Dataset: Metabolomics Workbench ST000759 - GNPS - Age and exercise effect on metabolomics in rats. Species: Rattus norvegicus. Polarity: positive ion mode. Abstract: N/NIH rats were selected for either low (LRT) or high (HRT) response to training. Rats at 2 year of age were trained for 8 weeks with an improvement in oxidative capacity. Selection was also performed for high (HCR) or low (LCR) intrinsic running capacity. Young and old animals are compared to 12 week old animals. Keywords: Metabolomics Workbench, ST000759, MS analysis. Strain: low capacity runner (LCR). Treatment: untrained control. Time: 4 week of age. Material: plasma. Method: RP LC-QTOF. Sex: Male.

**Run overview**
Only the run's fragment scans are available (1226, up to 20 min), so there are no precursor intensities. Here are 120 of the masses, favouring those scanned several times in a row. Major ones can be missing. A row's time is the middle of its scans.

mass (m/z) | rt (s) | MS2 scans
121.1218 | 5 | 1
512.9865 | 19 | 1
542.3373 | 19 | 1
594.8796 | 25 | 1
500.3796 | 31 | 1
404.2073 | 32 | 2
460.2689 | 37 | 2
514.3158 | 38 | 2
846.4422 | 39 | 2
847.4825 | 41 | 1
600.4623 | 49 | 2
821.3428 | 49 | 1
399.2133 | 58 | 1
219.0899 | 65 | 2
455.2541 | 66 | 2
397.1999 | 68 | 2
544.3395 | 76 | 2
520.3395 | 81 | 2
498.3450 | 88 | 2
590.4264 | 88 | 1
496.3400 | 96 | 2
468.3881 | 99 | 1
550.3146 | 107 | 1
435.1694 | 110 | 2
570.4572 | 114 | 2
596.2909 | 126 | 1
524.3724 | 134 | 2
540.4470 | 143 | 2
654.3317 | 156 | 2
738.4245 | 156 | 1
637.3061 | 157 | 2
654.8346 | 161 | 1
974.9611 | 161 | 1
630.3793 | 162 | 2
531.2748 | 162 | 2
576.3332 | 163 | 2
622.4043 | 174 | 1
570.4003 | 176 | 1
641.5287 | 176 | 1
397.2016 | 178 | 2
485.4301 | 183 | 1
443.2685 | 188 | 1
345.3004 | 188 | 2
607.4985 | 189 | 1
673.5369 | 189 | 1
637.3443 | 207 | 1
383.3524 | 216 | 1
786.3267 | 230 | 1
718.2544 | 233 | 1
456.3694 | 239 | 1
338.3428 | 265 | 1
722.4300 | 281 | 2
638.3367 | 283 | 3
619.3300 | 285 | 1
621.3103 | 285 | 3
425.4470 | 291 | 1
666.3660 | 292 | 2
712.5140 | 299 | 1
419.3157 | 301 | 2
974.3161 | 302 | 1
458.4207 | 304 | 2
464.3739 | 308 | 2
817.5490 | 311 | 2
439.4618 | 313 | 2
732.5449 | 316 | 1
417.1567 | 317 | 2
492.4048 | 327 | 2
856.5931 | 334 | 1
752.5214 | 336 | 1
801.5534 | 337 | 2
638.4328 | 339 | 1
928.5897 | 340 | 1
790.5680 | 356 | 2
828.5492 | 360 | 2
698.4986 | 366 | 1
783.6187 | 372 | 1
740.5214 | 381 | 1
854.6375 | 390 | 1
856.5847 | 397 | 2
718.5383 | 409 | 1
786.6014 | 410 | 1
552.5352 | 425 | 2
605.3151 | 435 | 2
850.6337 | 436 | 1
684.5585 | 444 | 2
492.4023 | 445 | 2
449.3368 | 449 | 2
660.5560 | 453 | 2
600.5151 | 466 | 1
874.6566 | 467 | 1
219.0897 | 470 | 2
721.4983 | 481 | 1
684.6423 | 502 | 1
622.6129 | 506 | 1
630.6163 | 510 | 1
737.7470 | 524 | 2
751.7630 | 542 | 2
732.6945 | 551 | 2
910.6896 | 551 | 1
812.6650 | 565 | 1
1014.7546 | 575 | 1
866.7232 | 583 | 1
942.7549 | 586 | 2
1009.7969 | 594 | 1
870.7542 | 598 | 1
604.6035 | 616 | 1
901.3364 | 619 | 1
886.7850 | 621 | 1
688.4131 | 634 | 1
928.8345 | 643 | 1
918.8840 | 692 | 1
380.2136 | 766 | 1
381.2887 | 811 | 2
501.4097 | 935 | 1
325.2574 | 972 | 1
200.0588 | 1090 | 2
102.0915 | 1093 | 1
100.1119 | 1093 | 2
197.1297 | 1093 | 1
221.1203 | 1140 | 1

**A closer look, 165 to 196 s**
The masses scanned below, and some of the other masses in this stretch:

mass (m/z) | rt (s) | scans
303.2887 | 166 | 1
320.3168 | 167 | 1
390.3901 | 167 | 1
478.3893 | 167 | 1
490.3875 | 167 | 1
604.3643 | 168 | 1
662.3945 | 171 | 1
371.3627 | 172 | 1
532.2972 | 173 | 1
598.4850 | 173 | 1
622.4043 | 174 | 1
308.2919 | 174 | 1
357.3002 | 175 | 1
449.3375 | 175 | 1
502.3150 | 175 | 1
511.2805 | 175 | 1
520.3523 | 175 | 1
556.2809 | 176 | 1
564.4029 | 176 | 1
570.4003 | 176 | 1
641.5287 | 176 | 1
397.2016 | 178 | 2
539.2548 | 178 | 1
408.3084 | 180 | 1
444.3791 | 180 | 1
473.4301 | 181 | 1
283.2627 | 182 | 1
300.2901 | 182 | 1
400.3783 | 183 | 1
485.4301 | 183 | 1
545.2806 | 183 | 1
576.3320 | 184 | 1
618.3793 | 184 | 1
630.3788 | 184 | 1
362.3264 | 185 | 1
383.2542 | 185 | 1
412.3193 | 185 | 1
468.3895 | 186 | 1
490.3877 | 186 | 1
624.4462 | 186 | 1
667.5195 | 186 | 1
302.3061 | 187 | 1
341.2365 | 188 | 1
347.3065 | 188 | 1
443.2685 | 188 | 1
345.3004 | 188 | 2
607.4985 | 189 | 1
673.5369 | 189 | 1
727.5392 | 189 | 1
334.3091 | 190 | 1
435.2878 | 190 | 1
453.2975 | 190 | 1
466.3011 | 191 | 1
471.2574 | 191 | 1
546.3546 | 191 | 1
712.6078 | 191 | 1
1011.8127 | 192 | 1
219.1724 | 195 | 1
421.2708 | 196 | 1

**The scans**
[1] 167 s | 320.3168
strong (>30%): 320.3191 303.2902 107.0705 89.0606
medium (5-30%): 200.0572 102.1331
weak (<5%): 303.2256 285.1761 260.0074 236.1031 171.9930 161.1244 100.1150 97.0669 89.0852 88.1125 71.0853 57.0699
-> [M+NH4]+ of C18H38O3; a weak lead is 2-(2-tetradecoxyethoxy)ethanol, CCCCCCCCCCCCCCOCCOCCO or something close to it. (p = 0.62).
Peak assignments:
  m/z 107.0705 C4H11O3+
  m/z 303.2902 C18H39O3+ loss of NH3
  m/z 320.3191 C18H42NO3+ precursor

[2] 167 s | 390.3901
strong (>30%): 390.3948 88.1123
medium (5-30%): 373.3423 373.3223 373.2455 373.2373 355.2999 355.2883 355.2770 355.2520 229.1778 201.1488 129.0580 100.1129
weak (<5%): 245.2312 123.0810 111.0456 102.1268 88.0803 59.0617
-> Low-mass fragments fit 100.1129 C6H14N+, 88.1123 C5H14N+.

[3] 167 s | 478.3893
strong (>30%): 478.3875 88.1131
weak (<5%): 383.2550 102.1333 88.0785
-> Tentative composition C29H52NO4+. (p = 0.88). Class: Steroids and steroid derivatives.
Peak assignments:
  m/z 88.1131 C5H14N+
  m/z 478.3875 C29H52NO4+ precursor

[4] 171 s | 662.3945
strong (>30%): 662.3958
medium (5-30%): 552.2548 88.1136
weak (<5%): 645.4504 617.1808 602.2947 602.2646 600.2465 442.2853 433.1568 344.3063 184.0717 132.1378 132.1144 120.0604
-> Low-mass fragments fit 132.1378 C7H18NO+, 132.1144 C5H14N3O+, 88.1136 C5H14N+.

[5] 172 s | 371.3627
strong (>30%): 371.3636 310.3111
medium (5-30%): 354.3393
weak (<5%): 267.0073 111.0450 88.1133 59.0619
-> Ion C22H47N2O2+, likely [M+H]+ of C22H46N2O2; structure open. (p = 0.99).
Peak assignments:
  m/z 310.3111 C20H40NO+ loss of C2H7NO
  m/z 354.3393 C22H44NO2+ loss of NH3
  m/z 371.3636 C22H47N2O2+ precursor
Possible structures for C22H46N2O2 [M+H]+ (probability):
  N-[2-(2-hydroxyethylamino)ethyl]octadecanamide, CCCCCCCCCCCCCCCCCC(=O)NCCNCCO, p=0.49
  other, p=0.51

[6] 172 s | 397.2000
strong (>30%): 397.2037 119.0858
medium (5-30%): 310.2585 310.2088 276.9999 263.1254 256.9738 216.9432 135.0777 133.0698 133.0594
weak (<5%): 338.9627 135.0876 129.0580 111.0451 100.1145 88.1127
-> Tentative composition C24H29O5+. This scan alone may not settle the call.

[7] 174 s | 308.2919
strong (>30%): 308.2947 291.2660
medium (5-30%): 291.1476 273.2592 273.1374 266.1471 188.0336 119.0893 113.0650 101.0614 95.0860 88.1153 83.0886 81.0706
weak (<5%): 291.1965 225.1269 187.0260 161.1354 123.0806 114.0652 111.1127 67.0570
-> Losses from the precursor: NH3 to 291.2660. Low-mass fragments fit 95.0860 C7H11+, 81.0706 C6H9+.

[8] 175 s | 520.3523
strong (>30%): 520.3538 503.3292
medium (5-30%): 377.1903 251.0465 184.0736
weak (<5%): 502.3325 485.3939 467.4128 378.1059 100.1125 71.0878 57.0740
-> Ion C30H51NO4P+, likely [M+NH4]+ of C30H47O4P; structure open. (p = 0.74). Class: Organic phosphoric acids and derivatives.
Peak assignments:
  m/z 184.0736 C5H15NO4P+
  m/z 251.0465 C12H12O4P+
  m/z 377.1903 C21H30O4P+
  m/z 503.3292 C30H48O4P+ loss of NH3
  m/z 520.3538 C30H51NO4P+ precursor
Possible structures for C30H47O4P [M+NH4]+ (probability):
  bis(4-nonylphenyl) hydrogen phosphate, CCCCCCCCCc1ccc(OP(=O)(O)Oc2ccc(CCCCCCCCC)cc2)cc1, p=0.24
  bis(2-nonylphenyl) hydrogen phosphate, CCCCCCCCCc1ccccc1OP(=O)(O)Oc1ccccc1CCCCCCCCC, p=0.11
  CC(C)CCCCCCc1ccc(OP(=O)(O)Oc2ccc(CCCCCCC(C)C)cc2)cc1 (in silico), p=0.04
  CCCCCCCCCc1cccc(OP(=O)(O)Oc2cccc(CCCCCCCCC)c2)c1 (in silico), p=0.03
  other, p=0.58

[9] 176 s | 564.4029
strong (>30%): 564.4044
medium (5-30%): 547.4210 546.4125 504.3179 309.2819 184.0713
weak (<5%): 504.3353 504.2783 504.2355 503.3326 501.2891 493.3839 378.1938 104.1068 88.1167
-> Likely the lipid PC O-21:1 (C29H58NO7P, [M+H]+).

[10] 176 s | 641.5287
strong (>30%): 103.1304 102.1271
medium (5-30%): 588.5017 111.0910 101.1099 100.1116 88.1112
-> Low-mass fragments fit 102.1271 C6H16N+, 100.1116 C6H14N+, 88.1112 C5H14N+.

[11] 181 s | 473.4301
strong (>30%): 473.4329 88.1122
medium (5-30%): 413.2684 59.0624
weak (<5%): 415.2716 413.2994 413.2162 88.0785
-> Low-mass fragments fit 88.1122 C5H14N+. Ranked ion formulas (unconfirmed): C27H57N2O4+, score 0.10.

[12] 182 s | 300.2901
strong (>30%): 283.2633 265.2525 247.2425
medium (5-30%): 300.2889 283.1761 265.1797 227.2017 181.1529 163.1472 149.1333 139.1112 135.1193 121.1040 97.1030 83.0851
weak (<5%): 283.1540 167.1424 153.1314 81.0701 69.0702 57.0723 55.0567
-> Ion formula C18H38NO2+; adduct and structure open. (p = 1.00).
Peak assignments:
  m/z 69.0702 C5H9+
  m/z 81.0701 C6H9+
  m/z 83.0851 C6H11+
  m/z 139.1112 C9H15O+
  m/z 149.1333 C11H17+
  m/z 163.1472 C12H19+
  m/z 227.2017 C14H27O2+ loss of C4H11N
  m/z 247.2425 C18H31+ loss of 2 H2O + NH3
  m/z 265.2525 C18H33O+ loss of H2O + NH3
  m/z 283.2633 C18H35O2+ loss of NH3
  m/z 300.2889 C18H38NO2+ precursor

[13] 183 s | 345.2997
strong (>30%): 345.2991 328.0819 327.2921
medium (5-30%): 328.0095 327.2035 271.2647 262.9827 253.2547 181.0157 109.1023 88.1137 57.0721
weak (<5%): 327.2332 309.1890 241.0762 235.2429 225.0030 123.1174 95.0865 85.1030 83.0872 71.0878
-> Ion C20H41O4+, likely [M+H]+ of C20H40O4; structure open. This scan alone may not settle the call. (p = 0.79).
Peak assignments:
  m/z 109.1023 C8H13+
  m/z 253.2547 C17H33O+ loss of C3H8O3
  m/z 271.2647 C17H35O2+ loss of C3H6O2
  m/z 327.2921 C20H39O3+ loss of H2O
  m/z 345.2991 C20H41O4+ precursor

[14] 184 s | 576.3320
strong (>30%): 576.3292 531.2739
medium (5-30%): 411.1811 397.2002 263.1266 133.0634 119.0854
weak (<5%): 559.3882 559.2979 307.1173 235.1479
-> Losses from the precursor: C2H7N to 531.2739. Ranked ion formulas (unconfirmed): C35H46NO6+, score 0.27.

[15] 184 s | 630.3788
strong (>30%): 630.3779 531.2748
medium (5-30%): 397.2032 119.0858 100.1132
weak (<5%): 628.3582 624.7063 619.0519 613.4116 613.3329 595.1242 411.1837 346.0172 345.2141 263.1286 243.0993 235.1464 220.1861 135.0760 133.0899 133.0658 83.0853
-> Low-mass fragments fit 119.0858 C9H11+, 100.1132 C6H14N+.

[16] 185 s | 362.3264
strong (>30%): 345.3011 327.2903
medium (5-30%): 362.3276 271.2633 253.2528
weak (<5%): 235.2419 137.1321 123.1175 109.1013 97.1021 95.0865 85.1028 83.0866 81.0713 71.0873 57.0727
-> Comes out with scan 13, and the two masses fit one molecule, C20H40O4, as [M+H]+ there and [M+NH4]+ here. Likely the lipid MG 17:0 (C20H40O4, [M+NH4]+). (p = 0.83).
Peak assignments:
  m/z 253.2528 C17H33O+
  m/z 271.2633 C17H35O2+ loss of C3H9NO2
  m/z 327.2903 C20H39O3+ loss of H2O + NH3
  m/z 345.3011 C20H41O4+ loss of NH3
  m/z 362.3276 C20H44NO4+ precursor

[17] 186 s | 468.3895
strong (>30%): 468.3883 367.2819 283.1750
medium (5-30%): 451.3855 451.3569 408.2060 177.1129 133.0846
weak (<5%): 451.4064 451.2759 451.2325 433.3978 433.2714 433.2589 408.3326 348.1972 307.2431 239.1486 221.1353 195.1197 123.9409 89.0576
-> [M+NH4]+ of C24H50O7; a weak lead is Hexaethylene glycol monododecyl ether, CCCCCCCCCCCCOCCOCCOCCOCCOCCOCCO or something close to it.

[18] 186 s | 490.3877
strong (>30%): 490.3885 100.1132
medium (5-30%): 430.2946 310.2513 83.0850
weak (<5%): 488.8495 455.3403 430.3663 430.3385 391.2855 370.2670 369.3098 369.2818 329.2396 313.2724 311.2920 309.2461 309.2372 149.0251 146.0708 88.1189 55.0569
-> Tentative composition C30H52NO4+. (p = 0.74).
Peak assignments:
  m/z 83.0850 C6H11+
  m/z 100.1132 C6H14N+
  m/z 149.0251 C8H5O3+
  m/z 430.3663 C28H48NO2+ loss of C2H4O2
  m/z 490.3885 C30H52NO4+ precursor

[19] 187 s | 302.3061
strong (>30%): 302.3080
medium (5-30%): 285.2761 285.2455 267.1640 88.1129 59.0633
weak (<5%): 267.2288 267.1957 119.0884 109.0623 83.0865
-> Tentative composition C18H40NO2+.

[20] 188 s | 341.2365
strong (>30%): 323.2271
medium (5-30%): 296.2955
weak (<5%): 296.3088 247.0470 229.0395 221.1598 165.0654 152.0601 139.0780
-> Likely calcium adduct ion: CaC18H37O3+. (p = 0.53)

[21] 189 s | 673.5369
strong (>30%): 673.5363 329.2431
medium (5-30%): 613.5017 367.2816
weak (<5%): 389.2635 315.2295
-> Ranked ion formulas (unconfirmed): C37H73N2O8+, score 0.13.

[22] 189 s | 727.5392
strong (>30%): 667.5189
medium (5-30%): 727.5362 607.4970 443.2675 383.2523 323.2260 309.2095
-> Losses from the precursor: C2H4O2 to 667.5189. Ranked ion formulas (unconfirmed): C40H76N2O7P+, score 0.10.

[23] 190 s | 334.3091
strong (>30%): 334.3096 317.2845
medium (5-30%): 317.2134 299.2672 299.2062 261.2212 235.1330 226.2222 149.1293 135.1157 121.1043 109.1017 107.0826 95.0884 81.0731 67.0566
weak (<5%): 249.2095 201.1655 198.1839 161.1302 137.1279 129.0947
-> Tentative composition C22H40NO+. (p = 0.80).
Peak assignments:
  m/z 109.1017 C8H13+
  m/z 135.1157 C10H15+
  m/z 261.2212 C18H29O+ loss of C4H11N
  m/z 317.2845 C22H37O+ loss of NH3
  m/z 334.3096 C22H40NO+ precursor

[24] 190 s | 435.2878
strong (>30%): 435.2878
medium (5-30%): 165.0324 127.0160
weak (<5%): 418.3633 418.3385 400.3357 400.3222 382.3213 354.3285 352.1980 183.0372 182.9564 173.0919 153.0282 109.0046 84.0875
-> Tentative composition C22H44O6P+. Another ion of the same compound would help confirm this. (p = 0.81).
Peak assignments:
  m/z 109.0046 C2H6O3P+
  m/z 127.0160 C2H8O4P+
  m/z 165.0324 C5H10O4P+
  m/z 435.2878 C22H44O6P+ precursor

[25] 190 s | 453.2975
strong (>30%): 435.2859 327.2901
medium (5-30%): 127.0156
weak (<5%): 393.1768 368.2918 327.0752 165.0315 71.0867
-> Ion C22H46O7P+, likely [M+H]+ of C22H45O7P; structure open. (p = 0.84). Class: Glycerophospholipids.
Peak assignments:
  m/z 127.0156 C2H8O4P+
  m/z 165.0315 C5H10O4P+
  m/z 327.2901 C20H39O3+
  m/z 435.2859 C22H44O6P+ loss of H2O
Possible structures for C22H45O7P [M+H]+ (probability):
  CCCCCCCCCCCCCCCCC(=O)OCC(O)COP(=O)(OC)OC (in silico), p=0.15
  other, p=0.85

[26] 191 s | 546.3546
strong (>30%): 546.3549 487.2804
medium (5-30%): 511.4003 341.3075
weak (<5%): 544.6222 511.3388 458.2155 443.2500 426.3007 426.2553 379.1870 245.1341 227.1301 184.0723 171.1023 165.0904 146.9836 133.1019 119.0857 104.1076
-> Ion C26H54NNaO7P+, likely [M+Na]+ of C26H54NO7P; structure open. (p = 0.94). Class: Glycerophospholipids.
Peak assignments:
  m/z 104.1076 C5H14NO+
  m/z 146.9836 C4H4O4P+
  m/z 227.1301 C12H19O4+
  m/z 341.3075 C21H41O3+
  m/z 487.2804 C23H45NaO7P+ loss of C3H9N
  m/z 546.3549 C26H54NNaO7P+ precursor

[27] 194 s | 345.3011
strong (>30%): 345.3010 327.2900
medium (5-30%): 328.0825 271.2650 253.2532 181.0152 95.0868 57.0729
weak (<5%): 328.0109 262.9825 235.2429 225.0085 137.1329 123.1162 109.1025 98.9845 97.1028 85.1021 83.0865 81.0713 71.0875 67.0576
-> Elutes with scan 16, and together they fit one molecule, C20H40O4, as [M+NH4]+ there and [M+H]+ here. A weak lead: MG 17:0, C20H40O4, [M+H]+. (p = 0.62).
Peak assignments:
  m/z 95.0868 C7H11+
  m/z 253.2532 C17H33O+ loss of C3H8O3
  m/z 271.2650 C17H35O2+ loss of C3H6O2
  m/z 327.2900 C20H39O3+ loss of H2O
  m/z 345.3010 C20H41O4+ precursor

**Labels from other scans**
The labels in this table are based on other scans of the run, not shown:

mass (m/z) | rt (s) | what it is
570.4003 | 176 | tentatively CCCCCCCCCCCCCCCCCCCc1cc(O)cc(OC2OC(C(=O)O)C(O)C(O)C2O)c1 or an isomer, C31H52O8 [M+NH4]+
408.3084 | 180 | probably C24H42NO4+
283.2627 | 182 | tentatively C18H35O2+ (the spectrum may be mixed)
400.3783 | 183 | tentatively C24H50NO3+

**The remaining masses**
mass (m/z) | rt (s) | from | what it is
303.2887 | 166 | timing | probably [M+H]+ of the molecule that gives 320.3168 (tentatively 2-(2-tetradecoxyethoxy)ethanol or an isomer), usually a lab contaminant
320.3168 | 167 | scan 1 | tentatively 2-(2-tetradecoxyethoxy)ethanol or an isomer, C18H38O3 [M+NH4]+, usually a lab contaminant
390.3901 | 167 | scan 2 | no label
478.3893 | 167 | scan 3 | tentatively C29H52NO4+
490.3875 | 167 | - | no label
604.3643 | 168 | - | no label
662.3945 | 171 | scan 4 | no label
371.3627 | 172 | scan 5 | probably C22H46N2O2 [M+H]+
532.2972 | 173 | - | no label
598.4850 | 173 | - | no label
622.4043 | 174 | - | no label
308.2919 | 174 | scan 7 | no label
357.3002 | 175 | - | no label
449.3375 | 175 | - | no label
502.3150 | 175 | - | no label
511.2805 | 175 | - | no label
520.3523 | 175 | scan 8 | probably C30H47O4P [M+NH4]+
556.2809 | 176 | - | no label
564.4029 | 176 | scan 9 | likely PC O-21:1, C29H58NO7P [M+H]+
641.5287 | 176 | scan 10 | no label
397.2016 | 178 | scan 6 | tentatively C24H29O5+
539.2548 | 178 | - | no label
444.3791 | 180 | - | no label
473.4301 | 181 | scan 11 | no label
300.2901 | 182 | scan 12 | C18H38NO2+
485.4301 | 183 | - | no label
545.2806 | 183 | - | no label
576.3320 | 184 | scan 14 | no label
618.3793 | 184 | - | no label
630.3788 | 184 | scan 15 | no label
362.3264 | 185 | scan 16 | likely MG 17:0, C20H40O4 [M+NH4]+
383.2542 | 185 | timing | probably [M+K]+ of the molecule that gives 362.3264 (likely MG 17:0)
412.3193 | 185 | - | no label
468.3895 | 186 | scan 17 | tentatively Hexaethylene glycol monododecyl ether or an isomer, C24H50O7 [M+NH4]+, usually a lab contaminant
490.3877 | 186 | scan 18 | tentatively C30H52NO4+
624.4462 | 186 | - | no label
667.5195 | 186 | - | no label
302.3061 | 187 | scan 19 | tentatively C18H40NO2+
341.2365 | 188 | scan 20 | probably a calcium adduct ion
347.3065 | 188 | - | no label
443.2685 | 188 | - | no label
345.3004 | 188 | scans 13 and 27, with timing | probably [M+H]+ of the molecule that gives 362.3264 (likely MG 17:0)
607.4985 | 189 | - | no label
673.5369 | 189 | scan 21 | no label
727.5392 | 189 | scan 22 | no label
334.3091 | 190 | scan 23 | tentatively C22H40NO+
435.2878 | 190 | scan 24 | tentatively C22H44O6P+
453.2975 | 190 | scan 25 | probably C22H45O7P [M+H]+
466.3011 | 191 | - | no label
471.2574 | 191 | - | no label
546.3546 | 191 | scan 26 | probably C26H54NO7P [M+Na]+
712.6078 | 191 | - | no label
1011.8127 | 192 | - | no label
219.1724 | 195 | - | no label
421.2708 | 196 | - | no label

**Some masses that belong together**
- At 167 s, 2 masses probably come from one molecule, tentatively 2-(2-tetradecoxyethoxy)ethanol or an isomer (C18H38O3), usually a lab contaminant: 320.3168 [M+NH4]+ and 303.2887 [M+H]+.
- At 185 s, 3 masses probably come from one molecule, likely MG 17:0 (C20H40O4): 362.3264 [M+NH4]+, 345.3004 [M+H]+ and 383.2542 [M+K]+.